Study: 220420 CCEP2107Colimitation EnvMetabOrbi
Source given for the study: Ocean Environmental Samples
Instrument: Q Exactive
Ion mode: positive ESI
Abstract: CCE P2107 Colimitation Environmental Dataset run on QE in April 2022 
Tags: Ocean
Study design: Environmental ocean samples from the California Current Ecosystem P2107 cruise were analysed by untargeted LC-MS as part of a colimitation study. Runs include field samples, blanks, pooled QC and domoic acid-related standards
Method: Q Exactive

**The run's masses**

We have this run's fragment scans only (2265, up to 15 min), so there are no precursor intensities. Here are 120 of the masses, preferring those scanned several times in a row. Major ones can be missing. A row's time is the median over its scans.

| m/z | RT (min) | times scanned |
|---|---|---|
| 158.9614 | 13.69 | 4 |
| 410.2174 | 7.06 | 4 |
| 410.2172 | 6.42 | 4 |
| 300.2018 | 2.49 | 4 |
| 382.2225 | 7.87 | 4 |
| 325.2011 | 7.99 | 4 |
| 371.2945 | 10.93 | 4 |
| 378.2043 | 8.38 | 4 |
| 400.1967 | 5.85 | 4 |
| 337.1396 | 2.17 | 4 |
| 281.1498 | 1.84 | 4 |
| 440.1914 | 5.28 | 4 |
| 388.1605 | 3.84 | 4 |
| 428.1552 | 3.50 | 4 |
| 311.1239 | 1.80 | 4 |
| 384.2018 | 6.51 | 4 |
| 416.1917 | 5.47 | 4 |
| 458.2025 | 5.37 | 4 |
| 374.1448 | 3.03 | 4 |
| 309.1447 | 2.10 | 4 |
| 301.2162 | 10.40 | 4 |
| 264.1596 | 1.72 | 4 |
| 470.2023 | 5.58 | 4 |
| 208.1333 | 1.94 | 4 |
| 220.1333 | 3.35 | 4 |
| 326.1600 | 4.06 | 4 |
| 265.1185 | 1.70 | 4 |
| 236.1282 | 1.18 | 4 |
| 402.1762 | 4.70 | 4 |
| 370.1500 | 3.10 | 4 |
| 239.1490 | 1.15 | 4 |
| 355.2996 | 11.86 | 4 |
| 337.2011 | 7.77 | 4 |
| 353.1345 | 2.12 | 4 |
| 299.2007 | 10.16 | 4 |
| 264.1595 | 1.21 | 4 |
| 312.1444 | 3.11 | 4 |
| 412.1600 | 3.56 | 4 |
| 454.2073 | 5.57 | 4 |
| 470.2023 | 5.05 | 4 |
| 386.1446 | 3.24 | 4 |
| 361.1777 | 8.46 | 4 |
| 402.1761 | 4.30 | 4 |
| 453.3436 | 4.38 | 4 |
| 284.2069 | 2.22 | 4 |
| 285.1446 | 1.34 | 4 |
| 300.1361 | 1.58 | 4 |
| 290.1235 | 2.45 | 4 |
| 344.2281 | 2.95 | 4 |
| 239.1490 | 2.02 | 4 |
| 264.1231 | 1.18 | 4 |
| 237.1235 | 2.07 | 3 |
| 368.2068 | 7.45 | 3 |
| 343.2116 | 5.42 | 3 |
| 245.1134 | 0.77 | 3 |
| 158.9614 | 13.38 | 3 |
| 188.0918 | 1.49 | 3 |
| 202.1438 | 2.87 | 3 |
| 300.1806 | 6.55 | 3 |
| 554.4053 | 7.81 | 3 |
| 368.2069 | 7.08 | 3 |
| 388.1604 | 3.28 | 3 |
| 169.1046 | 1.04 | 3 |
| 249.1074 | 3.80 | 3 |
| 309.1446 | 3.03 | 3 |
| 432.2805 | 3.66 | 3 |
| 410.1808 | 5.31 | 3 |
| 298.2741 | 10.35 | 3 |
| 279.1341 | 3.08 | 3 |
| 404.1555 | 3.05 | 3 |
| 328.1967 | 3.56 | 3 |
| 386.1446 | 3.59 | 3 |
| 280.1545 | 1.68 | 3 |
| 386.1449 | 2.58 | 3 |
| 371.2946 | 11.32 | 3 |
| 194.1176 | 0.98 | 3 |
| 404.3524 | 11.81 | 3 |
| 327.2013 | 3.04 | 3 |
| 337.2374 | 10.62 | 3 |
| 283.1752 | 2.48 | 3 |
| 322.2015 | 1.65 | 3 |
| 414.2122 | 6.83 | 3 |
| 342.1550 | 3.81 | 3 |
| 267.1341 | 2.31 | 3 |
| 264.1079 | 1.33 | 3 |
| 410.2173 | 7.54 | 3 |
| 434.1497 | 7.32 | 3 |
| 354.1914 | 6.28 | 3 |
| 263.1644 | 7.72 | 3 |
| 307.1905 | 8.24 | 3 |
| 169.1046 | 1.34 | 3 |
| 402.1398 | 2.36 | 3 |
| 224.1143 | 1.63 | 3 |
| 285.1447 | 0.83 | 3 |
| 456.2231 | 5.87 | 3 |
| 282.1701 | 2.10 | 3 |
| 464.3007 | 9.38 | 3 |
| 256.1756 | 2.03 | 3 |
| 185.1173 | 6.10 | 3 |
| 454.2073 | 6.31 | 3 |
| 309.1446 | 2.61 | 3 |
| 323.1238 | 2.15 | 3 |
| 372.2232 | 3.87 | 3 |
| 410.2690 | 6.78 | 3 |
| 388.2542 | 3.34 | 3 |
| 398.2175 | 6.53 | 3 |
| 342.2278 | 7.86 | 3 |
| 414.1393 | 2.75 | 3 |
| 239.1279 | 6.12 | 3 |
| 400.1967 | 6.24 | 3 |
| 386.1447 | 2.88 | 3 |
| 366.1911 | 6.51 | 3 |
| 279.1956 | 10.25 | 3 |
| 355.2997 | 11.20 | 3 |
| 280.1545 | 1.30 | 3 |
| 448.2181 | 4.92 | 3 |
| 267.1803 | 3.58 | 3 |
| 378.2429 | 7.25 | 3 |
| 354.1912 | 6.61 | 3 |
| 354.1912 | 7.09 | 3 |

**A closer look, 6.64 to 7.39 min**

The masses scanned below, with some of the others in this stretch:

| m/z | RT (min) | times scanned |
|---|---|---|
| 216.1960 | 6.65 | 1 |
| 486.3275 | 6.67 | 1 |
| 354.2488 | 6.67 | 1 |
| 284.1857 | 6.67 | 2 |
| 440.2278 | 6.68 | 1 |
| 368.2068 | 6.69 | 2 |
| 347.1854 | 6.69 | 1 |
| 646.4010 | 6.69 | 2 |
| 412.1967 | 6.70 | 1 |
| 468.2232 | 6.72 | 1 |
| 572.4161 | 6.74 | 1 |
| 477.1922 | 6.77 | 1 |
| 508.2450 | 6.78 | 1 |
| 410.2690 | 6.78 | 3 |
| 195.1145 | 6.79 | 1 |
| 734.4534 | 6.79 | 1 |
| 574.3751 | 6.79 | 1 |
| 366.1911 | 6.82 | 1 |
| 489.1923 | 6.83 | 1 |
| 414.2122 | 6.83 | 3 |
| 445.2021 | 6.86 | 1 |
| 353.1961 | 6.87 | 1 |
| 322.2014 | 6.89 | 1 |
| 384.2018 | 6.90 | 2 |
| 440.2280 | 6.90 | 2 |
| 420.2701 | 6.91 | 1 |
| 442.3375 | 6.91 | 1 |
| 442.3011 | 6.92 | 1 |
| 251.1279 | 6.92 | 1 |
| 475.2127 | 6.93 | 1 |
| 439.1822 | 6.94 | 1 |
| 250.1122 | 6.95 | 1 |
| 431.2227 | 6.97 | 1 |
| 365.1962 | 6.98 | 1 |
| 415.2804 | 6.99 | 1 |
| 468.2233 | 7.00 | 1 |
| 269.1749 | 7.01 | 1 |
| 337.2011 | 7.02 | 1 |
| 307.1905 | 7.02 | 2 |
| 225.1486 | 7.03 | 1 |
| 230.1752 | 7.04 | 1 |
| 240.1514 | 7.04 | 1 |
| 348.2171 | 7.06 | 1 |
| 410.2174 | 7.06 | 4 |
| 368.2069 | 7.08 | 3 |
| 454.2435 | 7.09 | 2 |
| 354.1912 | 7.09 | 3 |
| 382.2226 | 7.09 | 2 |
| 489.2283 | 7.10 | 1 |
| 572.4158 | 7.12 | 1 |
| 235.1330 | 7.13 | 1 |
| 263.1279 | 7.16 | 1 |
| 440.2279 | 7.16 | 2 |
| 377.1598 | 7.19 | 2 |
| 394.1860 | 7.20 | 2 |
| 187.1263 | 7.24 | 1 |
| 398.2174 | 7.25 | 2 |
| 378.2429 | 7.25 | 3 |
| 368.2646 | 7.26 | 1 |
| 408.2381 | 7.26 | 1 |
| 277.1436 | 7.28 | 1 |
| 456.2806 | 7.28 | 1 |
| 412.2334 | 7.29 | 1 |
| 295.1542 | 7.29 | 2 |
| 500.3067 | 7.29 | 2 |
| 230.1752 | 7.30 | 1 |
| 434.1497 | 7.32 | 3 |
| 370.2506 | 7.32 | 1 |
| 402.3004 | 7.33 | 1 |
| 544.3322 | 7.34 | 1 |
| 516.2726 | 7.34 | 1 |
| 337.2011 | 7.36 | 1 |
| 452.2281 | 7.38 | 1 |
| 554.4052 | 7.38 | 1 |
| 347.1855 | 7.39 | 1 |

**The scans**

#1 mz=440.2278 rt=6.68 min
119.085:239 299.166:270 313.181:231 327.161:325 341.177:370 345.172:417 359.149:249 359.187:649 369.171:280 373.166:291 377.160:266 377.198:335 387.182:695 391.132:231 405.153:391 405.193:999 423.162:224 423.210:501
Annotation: Ion C22H34NO8+, likely [M+NH4]+ of C22H30O8; structure open.

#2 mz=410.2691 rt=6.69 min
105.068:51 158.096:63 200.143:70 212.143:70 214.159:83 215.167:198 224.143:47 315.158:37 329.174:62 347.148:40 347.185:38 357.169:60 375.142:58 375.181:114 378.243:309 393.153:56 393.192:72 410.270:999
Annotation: Tentatively COC(=O)C=C1CCC2C3CC=C4C=C(N5CCCC5)CCC4(C)C3C(=O)CC12C or a related isomer (C26H35NO3, [M+H]+). Estimated probability 0.51.
Assigned peaks: m/z 158.096 C11H12N+; m/z 200.143 C14H18N+; m/z 212.143 C15H18N+; m/z 214.159 C15H20N+; m/z 215.167 C15H21N+•; m/z 224.143 C16H18N+; m/z 378.243 C25H32NO2+ (CH4O lost); m/z 410.270 C26H36NO3+ precursor
Chance of each structure for C26H35NO3 [M+H]+: COC(=O)C=C1CCC2C3CC=C4C=C(N5CCCC5)CCC4(C)C3C(=O)CC12C, p=0.16; something else, p=0.84

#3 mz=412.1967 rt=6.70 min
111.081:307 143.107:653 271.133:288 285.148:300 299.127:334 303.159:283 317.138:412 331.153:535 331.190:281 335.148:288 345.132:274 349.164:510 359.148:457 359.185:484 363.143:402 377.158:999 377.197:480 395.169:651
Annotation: Ion C20H30NO8+, likely [M+NH4]+ of C20H26O8; structure open. Estimated probability 0.97.
Assigned peaks: m/z 111.081 C7H11O+; m/z 143.107 C8H15O2+; m/z 271.133 C17H19O3+; m/z 285.148 C18H21O3+; m/z 299.127 C18H19O4+; m/z 303.159 C18H23O4+; m/z 317.138 C18H21O5+; m/z 331.153 C19H23O5+; m/z 349.164 C19H25O6+ (CH5NO2 lost); m/z 363.143 C19H23O7+

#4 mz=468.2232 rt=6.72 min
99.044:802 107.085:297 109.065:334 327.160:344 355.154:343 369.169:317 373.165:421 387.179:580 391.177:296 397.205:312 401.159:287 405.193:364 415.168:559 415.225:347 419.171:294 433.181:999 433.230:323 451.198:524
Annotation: Ion C23H34NO9+, likely [M+NH4]+ of C23H30O9; structure open. Estimated probability 0.97.
Assigned peaks: m/z 99.044 C5H7O2+; m/z 107.085 C8H11+; m/z 109.065 C7H9O+; m/z 327.160 C20H23O4+; m/z 355.154 C21H23O5+; m/z 369.169 C22H25O5+; m/z 373.165 C21H25O6+; m/z 401.159 C22H25O7+; m/z 419.171 C22H27O8+

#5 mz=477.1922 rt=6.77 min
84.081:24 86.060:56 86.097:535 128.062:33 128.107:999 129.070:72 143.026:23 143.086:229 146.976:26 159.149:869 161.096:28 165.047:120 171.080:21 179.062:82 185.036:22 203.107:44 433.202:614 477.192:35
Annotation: Losses from the precursor: CO2 to 433.202. Fragments with one fitting formula: 159.149 C8H19N2O+, 143.086 C11H11+, 129.070 C10H9+, 128.107 C7H14NO+, 86.097 C5H12N+, 86.060 C4H8NO+. Commonly read as 86.097 (leucine or isoleucine immonium), though other structures fit. Formula candidates: C22H35Cl2N2O5+, score 0.14.

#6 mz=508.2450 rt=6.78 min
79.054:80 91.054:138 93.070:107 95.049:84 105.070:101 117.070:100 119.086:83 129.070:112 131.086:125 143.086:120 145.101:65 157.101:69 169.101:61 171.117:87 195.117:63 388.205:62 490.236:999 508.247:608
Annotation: Fragments with one fitting formula: 171.117 C13H15+, 169.101 C13H13+, 157.101 C12H13+, 145.101 C11H13+, 143.086 C11H11+, 131.086 C10H11+, 129.070 C10H9+, 119.086 C9H11+, 117.070 C9H9+, 105.070 C8H9+, 95.049 C6H7O+, 93.070 C7H9+, 91.054 C7H7+, 79.054 C6H7+. Formula candidates: C26H39NO7P+, score 0.35.

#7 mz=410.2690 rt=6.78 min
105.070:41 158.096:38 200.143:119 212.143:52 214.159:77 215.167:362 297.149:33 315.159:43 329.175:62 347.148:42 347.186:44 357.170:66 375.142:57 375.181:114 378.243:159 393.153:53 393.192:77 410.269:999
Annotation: Tentatively COC(=O)C=C1CCC2C3CC=C4C=C(N5CCCC5)CCC4(C)C3C(=O)CC12C or a related isomer (C26H35NO3, [M+H]+). Estimated probability 0.51.
Assigned peaks: m/z 105.070 C8H9+; m/z 158.096 C11H12N+; m/z 200.143 C14H18N+; m/z 212.143 C15H18N+; m/z 214.159 C15H20N+; m/z 215.167 C15H21N+•; m/z 297.149 C19H21O3+; m/z 378.243 C25H32NO2+ (CH4O lost); m/z 410.269 C26H36NO3+ precursor
Chance of each structure for C26H35NO3 [M+H]+: COC(=O)C=C1CCC2C3CC=C4C=C(N5CCCC5)CCC4(C)C3C(=O)CC12C, p=0.16; something else, p=0.84

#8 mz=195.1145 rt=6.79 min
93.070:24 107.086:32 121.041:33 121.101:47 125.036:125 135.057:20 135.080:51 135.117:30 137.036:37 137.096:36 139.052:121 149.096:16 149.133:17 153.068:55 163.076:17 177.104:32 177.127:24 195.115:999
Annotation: Tentatively Octylphosphonic acid, CCCCCCCCP(=O)(O)O or a related isomer (C8H19O3P, [M+H]+). Estimated probability 0.61. Class: Organic phosphonic acids and derivatives.
Assigned peaks: m/z 93.070 C7H9+; m/z 107.086 C8H11+; m/z 125.036 C3H10O3P+ (C5H10 lost); m/z 137.036 C4H10O3P+ (C4H10 lost); m/z 139.052 C4H12O3P+ (C4H8 lost); m/z 153.068 C5H14O3P+ (C3H6 lost); m/z 195.115 C8H20O3P+ precursor
Chance of each structure for C8H19O3P [M+H]+: Octylphosphonic acid, CCCCCCCCP(=O)(O)O, p=0.41; something else, p=0.59

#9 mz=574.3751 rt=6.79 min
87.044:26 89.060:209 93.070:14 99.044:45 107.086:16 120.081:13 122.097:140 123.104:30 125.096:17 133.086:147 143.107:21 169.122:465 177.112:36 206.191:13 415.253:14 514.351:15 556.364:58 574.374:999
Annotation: Tentative composition C33H52NO7+. This scan alone may not settle the call. Estimated probability 0.75.
Assigned peaks: m/z 87.044 C4H7O2+; m/z 99.044 C5H7O2+; m/z 122.097 C8H12N+; m/z 143.107 C8H15O2+; m/z 169.122 C10H17O2+; m/z 556.364 C33H50NO6+ (H2O lost); m/z 574.374 C33H52NO7+ precursor

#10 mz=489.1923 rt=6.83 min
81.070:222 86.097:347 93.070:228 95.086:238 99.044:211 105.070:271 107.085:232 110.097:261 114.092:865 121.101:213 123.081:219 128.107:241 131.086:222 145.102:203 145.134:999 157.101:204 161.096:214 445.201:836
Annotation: Fragments with one fitting formula: 161.096 C11H13O+, 157.101 C12H13+, 145.134 C7H17N2O+, 131.086 C10H11+, 128.107 C7H14NO+, 123.081 C8H11O+, 114.092 C6H12NO+, 110.097 C7H12N+, 107.085 C8H11+, 105.070 C8H9+, 99.044 C5H7O2+, 95.086 C7H11+, 93.070 C7H9+, 86.097 C5H12N+, 81.070 C6H9+. Commonly read as 86.097 (leucine or isoleucine immonium), though other structures fit.

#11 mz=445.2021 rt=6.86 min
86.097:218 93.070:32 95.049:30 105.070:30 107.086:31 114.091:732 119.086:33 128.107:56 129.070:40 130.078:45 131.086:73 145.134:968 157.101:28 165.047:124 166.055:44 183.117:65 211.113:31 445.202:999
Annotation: Fragments with one fitting formula: 145.134 C7H17N2O+, 131.086 C10H11+, 128.107 C7H14NO+, 114.091 C6H12NO+, 86.097 C5H12N+. Commonly read as 86.097 (leucine or isoleucine immonium), though other structures fit. Formula candidates: C22H35Cl2N2O3+, score 0.17.

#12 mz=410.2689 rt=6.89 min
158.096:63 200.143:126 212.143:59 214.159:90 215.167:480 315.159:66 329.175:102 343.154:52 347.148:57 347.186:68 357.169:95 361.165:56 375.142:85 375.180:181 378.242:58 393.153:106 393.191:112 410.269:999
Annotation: Tentatively COC(=O)C=C1CCC2C3CC=C4C=C(N5CCCC5)CCC4(C)C3C(=O)CC12C or a related isomer (C26H35NO3, [M+H]+).

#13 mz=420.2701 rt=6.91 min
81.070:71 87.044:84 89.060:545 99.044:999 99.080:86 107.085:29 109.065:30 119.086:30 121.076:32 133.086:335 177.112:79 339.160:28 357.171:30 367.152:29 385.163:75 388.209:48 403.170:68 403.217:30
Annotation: Fragments with one fitting formula: 99.080 C6H11O+, 99.044 C5H7O2+, 89.060 C4H9O2+, 87.044 C4H7O2+, 81.070 C6H9+. Commonly read as 89.060 (polyethylene glycol unit), though other structures fit.

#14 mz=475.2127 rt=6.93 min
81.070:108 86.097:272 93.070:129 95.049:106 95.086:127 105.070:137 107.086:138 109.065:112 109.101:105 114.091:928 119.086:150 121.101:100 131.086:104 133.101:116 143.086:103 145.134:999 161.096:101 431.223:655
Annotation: Losses from the precursor: CO2 to 431.223. Fragments with one fitting formula: 145.134 C7H17N2O+, 143.086 C11H11+, 131.086 C10H11+, 119.086 C9H11+, 114.091 C6H12NO+, 109.101 C8H13+, 109.065 C7H9O+, 107.086 C8H11+, 105.070 C8H9+, 95.086 C7H11+, 95.049 C6H7O+, 93.070 C7H9+, 86.097 C5H12N+, 81.070 C6H9+. Commonly read as 86.097 (leucine or isoleucine immonium), though other structures fit. Formula candidates: C17H35N2O13+, score 0.16; C30H27N4O2+, score 0.11.

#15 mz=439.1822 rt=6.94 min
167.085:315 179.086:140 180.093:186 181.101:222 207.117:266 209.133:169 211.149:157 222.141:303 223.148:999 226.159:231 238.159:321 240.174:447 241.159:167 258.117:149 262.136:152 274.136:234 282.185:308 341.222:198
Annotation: Probably not a sample metabolite as such: calcium adduct ion, CaC13H34N3O9Na+. Estimated probability 0.54.

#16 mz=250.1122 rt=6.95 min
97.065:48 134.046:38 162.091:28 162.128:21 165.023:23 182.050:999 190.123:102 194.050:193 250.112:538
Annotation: [M+H]+ of C11H15N5S, probably N-(3-methylbut-2-enyl)-2-methylsulfanyl-7H-purin-6-amine, CSc1nc(NCC=C(C)C)c2[nH]cnc2n1. Estimated probability 0.76.
Assigned peaks: m/z 182.050 C6H8N5S+ (C5H8 lost); m/z 194.050 C7H8N5S+ (C4H8 lost); m/z 250.112 C11H16N5S+ precursor
Chance of each structure for C11H15N5S [M+H]+: N-(3-methylbut-2-enyl)-2-methylsulfanyl-7H-purin-6-amine, CSc1nc(NCC=C(C)C)c2[nH]cnc2n1, p=0.76; something else, p=0.24

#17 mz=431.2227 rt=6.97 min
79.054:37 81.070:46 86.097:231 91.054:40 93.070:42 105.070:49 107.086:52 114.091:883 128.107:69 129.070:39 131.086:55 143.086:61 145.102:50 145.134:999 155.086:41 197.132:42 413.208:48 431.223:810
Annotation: Fragments with one fitting formula: 145.134 C7H17N2O+, 143.086 C11H11+, 131.086 C10H11+, 128.107 C7H14NO+, 114.091 C6H12NO+, 107.086 C8H11+, 86.097 C5H12N+. Commonly read as 86.097 (leucine or isoleucine immonium), though other structures fit.

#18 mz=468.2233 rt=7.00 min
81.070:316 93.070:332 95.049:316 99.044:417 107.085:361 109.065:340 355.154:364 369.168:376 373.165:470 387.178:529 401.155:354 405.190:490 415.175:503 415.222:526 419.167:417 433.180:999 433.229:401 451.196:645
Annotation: Ion C23H34NO9+, likely [M+NH4]+ of C23H30O9; structure open. Estimated probability 0.96.
Assigned peaks: m/z 81.070 C6H9+; m/z 93.070 C7H9+; m/z 95.049 C6H7O+; m/z 99.044 C5H7O2+; m/z 107.085 C8H11+; m/z 109.065 C7H9O+; m/z 355.154 C21H23O5+; m/z 373.165 C21H25O6+; m/z 405.190 C22H29O7+ (CH5NO2 lost); m/z 415.175 C23H27O7+ (2 H2O + NH3 lost); m/z 451.196 C23H31O9+ (NH3 lost)

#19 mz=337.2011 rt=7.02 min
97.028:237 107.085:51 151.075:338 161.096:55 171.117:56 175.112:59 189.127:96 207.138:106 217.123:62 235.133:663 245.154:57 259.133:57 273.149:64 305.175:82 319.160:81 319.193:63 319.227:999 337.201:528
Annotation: The ion is C19H29O5+. Estimated probability 1.00.
Assigned peaks: m/z 97.028 C5H5O2+; m/z 107.085 C8H11+; m/z 151.075 C9H11O2+; m/z 161.096 C11H13O+; m/z 171.117 C13H15+; m/z 175.112 C12H15O+; m/z 189.127 C13H17O+; m/z 207.138 C13H19O2+; m/z 217.123 C14H17O2+; m/z 235.133 C14H19O3+; m/z 245.154 C16H21O2+ (C3H8O3 lost); m/z 259.133 C16H19O3+; m/z 273.149 C17H21O3+; m/z 305.175 C18H25O4+ (CH4O lost); m/z 337.201 C19H29O5+ precursor

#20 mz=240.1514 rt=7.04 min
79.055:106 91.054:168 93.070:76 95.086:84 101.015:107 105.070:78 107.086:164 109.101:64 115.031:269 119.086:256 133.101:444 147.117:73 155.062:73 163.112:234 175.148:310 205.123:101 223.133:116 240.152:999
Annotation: Formula candidates: C14H23ClN+, score 0.62. Top candidate: [M+H]+ of C14H22ClN. Assuming C14H23ClN+: assigned product ions: 175.148 C13H19+, 155.062 C9H12Cl+, 147.117 C11H15+, 119.086 C9H11+, 115.031 C6H8Cl+, 109.101 C8H13+, 107.086 C8H11+, 105.070 C8H9+, 101.015 C5H6Cl+, 95.086 C7H11+, 93.070 C7H9+, 91.054 C7H7+, 79.055 C6H7+.

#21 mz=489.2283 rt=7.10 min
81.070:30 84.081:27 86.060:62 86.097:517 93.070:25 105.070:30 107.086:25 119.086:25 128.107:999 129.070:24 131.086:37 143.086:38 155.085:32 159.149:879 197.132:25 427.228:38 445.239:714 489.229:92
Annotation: Losses from the precursor: CO2 to 445.239. Fragments with one fitting formula: 159.149 C8H19N2O+, 128.107 C7H14NO+, 86.097 C5H12N+, 86.060 C4H8NO+. Commonly read as 86.097 (leucine or isoleucine immonium), though other structures fit.

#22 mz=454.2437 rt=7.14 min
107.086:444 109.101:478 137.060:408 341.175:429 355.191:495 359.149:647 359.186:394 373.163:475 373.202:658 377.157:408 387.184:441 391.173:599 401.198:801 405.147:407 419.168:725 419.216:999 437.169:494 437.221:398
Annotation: Ion C23H36NO8+, likely [M+NH4]+ of C23H32O8; structure open. Estimated probability 0.97.
Assigned peaks: m/z 107.086 C8H11+; m/z 109.101 C8H13+; m/z 137.060 C8H9O2+; m/z 341.175 C21H25O4+; m/z 355.191 C22H27O4+; m/z 359.149 C20H23O6+; m/z 359.186 C21H27O5+; m/z 373.202 C22H29O5+

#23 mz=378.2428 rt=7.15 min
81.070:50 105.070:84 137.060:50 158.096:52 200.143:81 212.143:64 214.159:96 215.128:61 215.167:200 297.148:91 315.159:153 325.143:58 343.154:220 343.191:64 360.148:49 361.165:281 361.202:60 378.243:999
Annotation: Tentative composition C25H32NO2+. This scan alone may not settle the call. Estimated probability 0.87.
Assigned peaks: m/z 81.070 C6H9+; m/z 105.070 C8H9+; m/z 137.060 C8H9O2+; m/z 158.096 C11H12N+; m/z 200.143 C14H18N+; m/z 212.143 C15H18N+; m/z 214.159 C15H20N+; m/z 215.167 C15H21N+•; m/z 378.243 C25H32NO2+ precursor

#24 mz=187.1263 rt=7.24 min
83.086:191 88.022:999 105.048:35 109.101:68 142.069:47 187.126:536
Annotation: [M+H]+ of C9H18N2S, probably 3-cyclohexyl-1,1-dimethylthiourea, CN(C)C(=S)NC1CCCCC1. Estimated probability 0.75.
Assigned peaks: m/z 83.086 C6H11+; m/z 88.022 C3H6NS+ (C6H13N lost); m/z 109.101 C8H13+ (CH6N2S lost); m/z 142.069 C7H12NS+ (C2H7N lost); m/z 187.126 C9H19N2S+ precursor
Chance of each structure for C9H18N2S [M+H]+: 3-cyclohexyl-1,1-dimethylthiourea, CN(C)C(=S)NC1CCCCC1, p=0.75; something else, p=0.25

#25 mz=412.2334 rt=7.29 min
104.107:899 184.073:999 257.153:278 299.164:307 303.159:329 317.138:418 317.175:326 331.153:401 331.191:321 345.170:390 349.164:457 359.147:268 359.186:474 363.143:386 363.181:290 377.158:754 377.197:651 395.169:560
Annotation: Losses from the precursor: H2O + NH3 to 377.197. Fragments with one fitting formula: 104.107 C5H14NO+. Commonly read as 104.107 (choline), though other structures fit.

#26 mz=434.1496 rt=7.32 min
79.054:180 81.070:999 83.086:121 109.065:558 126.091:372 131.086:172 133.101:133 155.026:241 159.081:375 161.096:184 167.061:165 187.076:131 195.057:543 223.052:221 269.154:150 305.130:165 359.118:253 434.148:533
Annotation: Losses from the precursor: C2H5NO2 to 359.118. Fragments with one fitting formula: 131.086 C10H11+, 126.091 C7H12NO+, 109.065 C7H9O+, 83.086 C6H11+, 81.070 C6H9+, 79.054 C6H7+.

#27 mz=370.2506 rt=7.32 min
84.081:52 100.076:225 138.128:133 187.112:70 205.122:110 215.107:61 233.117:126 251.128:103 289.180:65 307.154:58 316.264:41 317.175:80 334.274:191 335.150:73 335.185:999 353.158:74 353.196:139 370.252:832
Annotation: Losses from the precursor: HCl to 334.274. Fragments with one fitting formula: 138.128 C9H16N+, 100.076 C5H10NO+, 84.081 C5H10N+.

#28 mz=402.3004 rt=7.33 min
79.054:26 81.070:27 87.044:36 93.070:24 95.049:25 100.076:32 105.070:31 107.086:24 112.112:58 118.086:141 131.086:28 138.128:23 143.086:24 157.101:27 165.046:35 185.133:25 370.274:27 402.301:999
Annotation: The ion is C25H40NO3+. Estimated probability 1.00.
Assigned peaks: m/z 79.054 C6H7+; m/z 81.070 C6H9+; m/z 87.044 C4H7O2+; m/z 93.070 C7H9+; m/z 95.049 C6H7O+; m/z 100.076 C5H10NO+; m/z 105.070 C8H9+; m/z 107.086 C8H11+; m/z 112.112 C7H14N+; m/z 118.086 C5H12NO2+; m/z 131.086 C10H11+; m/z 138.128 C9H16N+; m/z 143.086 C11H11+; m/z 157.101 C12H13+; m/z 185.133 C14H17+; m/z 370.274 C24H36NO2+ (CH4O lost); m/z 402.301 C25H40NO3+ precursor

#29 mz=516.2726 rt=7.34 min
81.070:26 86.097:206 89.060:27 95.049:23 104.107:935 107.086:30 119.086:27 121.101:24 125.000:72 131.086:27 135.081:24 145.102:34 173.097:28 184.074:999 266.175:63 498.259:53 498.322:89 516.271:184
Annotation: Tentatively the lipid LPC 17:5;O (C25H42NO8P, [M+H]+). Estimated probability 0.74.
Assigned peaks: m/z 86.097 C5H12N+; m/z 104.107 C5H14NO+; m/z 125.000 C2H6O4P+; m/z 184.074 C5H15NO4P+; m/z 266.175 C15H24NO3+; m/z 516.271 C25H43NO8P+ precursor

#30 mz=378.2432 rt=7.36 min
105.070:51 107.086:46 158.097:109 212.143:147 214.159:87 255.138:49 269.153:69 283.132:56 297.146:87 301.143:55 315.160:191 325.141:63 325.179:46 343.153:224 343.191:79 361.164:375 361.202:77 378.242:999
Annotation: Tentative composition C25H32NO2+. This scan alone may not settle the call.

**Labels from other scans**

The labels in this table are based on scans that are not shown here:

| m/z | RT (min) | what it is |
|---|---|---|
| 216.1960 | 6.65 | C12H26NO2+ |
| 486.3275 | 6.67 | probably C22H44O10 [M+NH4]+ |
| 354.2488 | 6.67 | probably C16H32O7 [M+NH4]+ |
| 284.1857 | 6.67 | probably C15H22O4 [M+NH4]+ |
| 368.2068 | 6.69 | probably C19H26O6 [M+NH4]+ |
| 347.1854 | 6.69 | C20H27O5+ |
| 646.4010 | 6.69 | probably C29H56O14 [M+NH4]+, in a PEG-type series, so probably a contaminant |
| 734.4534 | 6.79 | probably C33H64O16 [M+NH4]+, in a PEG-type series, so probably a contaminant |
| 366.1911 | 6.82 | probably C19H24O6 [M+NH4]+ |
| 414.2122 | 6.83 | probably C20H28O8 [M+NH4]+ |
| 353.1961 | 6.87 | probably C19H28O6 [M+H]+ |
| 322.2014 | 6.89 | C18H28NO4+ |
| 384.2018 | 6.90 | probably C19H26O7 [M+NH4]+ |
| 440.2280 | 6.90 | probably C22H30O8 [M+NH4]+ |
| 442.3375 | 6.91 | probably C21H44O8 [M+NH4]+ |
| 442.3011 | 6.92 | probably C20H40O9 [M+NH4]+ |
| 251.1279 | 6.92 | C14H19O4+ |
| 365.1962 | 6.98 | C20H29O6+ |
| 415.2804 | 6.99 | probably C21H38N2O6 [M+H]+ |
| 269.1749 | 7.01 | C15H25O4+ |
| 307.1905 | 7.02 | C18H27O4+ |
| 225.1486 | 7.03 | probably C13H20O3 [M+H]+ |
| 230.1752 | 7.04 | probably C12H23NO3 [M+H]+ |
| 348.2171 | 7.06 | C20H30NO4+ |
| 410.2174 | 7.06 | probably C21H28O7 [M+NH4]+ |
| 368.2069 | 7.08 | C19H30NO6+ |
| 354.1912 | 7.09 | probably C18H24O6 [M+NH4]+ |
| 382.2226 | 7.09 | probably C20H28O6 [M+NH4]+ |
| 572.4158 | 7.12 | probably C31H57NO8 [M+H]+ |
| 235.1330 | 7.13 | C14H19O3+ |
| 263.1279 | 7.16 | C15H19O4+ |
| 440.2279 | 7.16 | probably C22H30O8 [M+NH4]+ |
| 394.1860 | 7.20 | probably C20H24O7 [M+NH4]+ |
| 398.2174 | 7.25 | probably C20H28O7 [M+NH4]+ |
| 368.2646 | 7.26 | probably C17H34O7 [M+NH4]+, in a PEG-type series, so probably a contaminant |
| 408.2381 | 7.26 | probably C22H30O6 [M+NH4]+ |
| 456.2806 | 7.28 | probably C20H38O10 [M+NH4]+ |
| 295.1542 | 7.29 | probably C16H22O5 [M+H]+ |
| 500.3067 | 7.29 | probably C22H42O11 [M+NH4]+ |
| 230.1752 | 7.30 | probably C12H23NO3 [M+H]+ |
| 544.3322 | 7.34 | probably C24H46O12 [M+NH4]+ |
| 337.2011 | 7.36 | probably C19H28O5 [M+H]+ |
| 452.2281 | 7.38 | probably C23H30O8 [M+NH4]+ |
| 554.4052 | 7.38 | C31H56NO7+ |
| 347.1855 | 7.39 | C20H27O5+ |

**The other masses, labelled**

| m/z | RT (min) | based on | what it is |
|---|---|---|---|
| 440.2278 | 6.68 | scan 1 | probably C22H30O8 [M+NH4]+ |
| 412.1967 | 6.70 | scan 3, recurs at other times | probably C20H26O8 [M+NH4]+ (perhaps background, or a peak's tail) |
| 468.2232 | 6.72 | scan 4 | probably C23H30O9 [M+NH4]+ |
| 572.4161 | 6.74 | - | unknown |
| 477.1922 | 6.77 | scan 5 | unknown |
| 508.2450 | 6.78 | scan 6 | unknown |
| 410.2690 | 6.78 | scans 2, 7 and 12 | tentatively COC(=O)C=C1CCC2C3CC=C4C=C(N5CCCC5)CCC4(C)C3C(=O)CC12C or an isomer, C26H35NO3 [M+H]+ |
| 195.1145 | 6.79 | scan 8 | tentatively Octylphosphonic acid or an isomer, C8H19O3P [M+H]+, usually a lab contaminant |
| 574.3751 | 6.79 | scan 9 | tentatively C33H52NO7+ |
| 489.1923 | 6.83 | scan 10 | unknown |
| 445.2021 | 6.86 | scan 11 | unknown |
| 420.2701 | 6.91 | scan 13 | unknown |
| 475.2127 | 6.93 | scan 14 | unknown |
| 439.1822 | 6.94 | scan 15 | probably a calcium adduct ion |
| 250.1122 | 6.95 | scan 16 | likely N-(3-methylbut-2-enyl)-2-methylsulfanyl-7H-purin-6-amine, C11H15N5S [M+H]+ |
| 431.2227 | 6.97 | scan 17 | unknown |
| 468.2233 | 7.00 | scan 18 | probably C23H30O9 [M+NH4]+ |
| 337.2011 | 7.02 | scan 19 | C19H29O5+ |
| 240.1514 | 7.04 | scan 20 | unknown |
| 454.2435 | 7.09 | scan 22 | probably C23H32O8 [M+NH4]+ |
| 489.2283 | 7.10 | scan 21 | unknown |
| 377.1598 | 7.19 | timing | probably [M+H]+ of the molecule that gives 394.1860 (C20H24O7) |
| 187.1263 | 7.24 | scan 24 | likely 3-cyclohexyl-1,1-dimethylthiourea, C9H18N2S [M+H]+ |
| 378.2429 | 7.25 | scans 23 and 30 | tentatively C25H32NO2+ |
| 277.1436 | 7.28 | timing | probably [M+H-H2O]+ of the molecule that gives 295.1542 (C16H22O5) |
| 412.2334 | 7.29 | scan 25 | unknown |
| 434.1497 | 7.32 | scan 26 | unknown |
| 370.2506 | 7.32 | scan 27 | unknown |
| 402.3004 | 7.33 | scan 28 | C25H40NO3+ |
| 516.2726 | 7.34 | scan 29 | tentatively LPC 17:5;O, C25H42NO8P [M+H]+ |

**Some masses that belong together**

- At 7.20 min, 2 masses probably come from one molecule, C20H24O7: 394.1860 [M+NH4]+ and 377.1598 [M+H]+.
- At 7.29 min, 2 masses probably come from one molecule, C16H22O5: 295.1542 [M+H]+ and 277.1436 [M+H-H2O]+.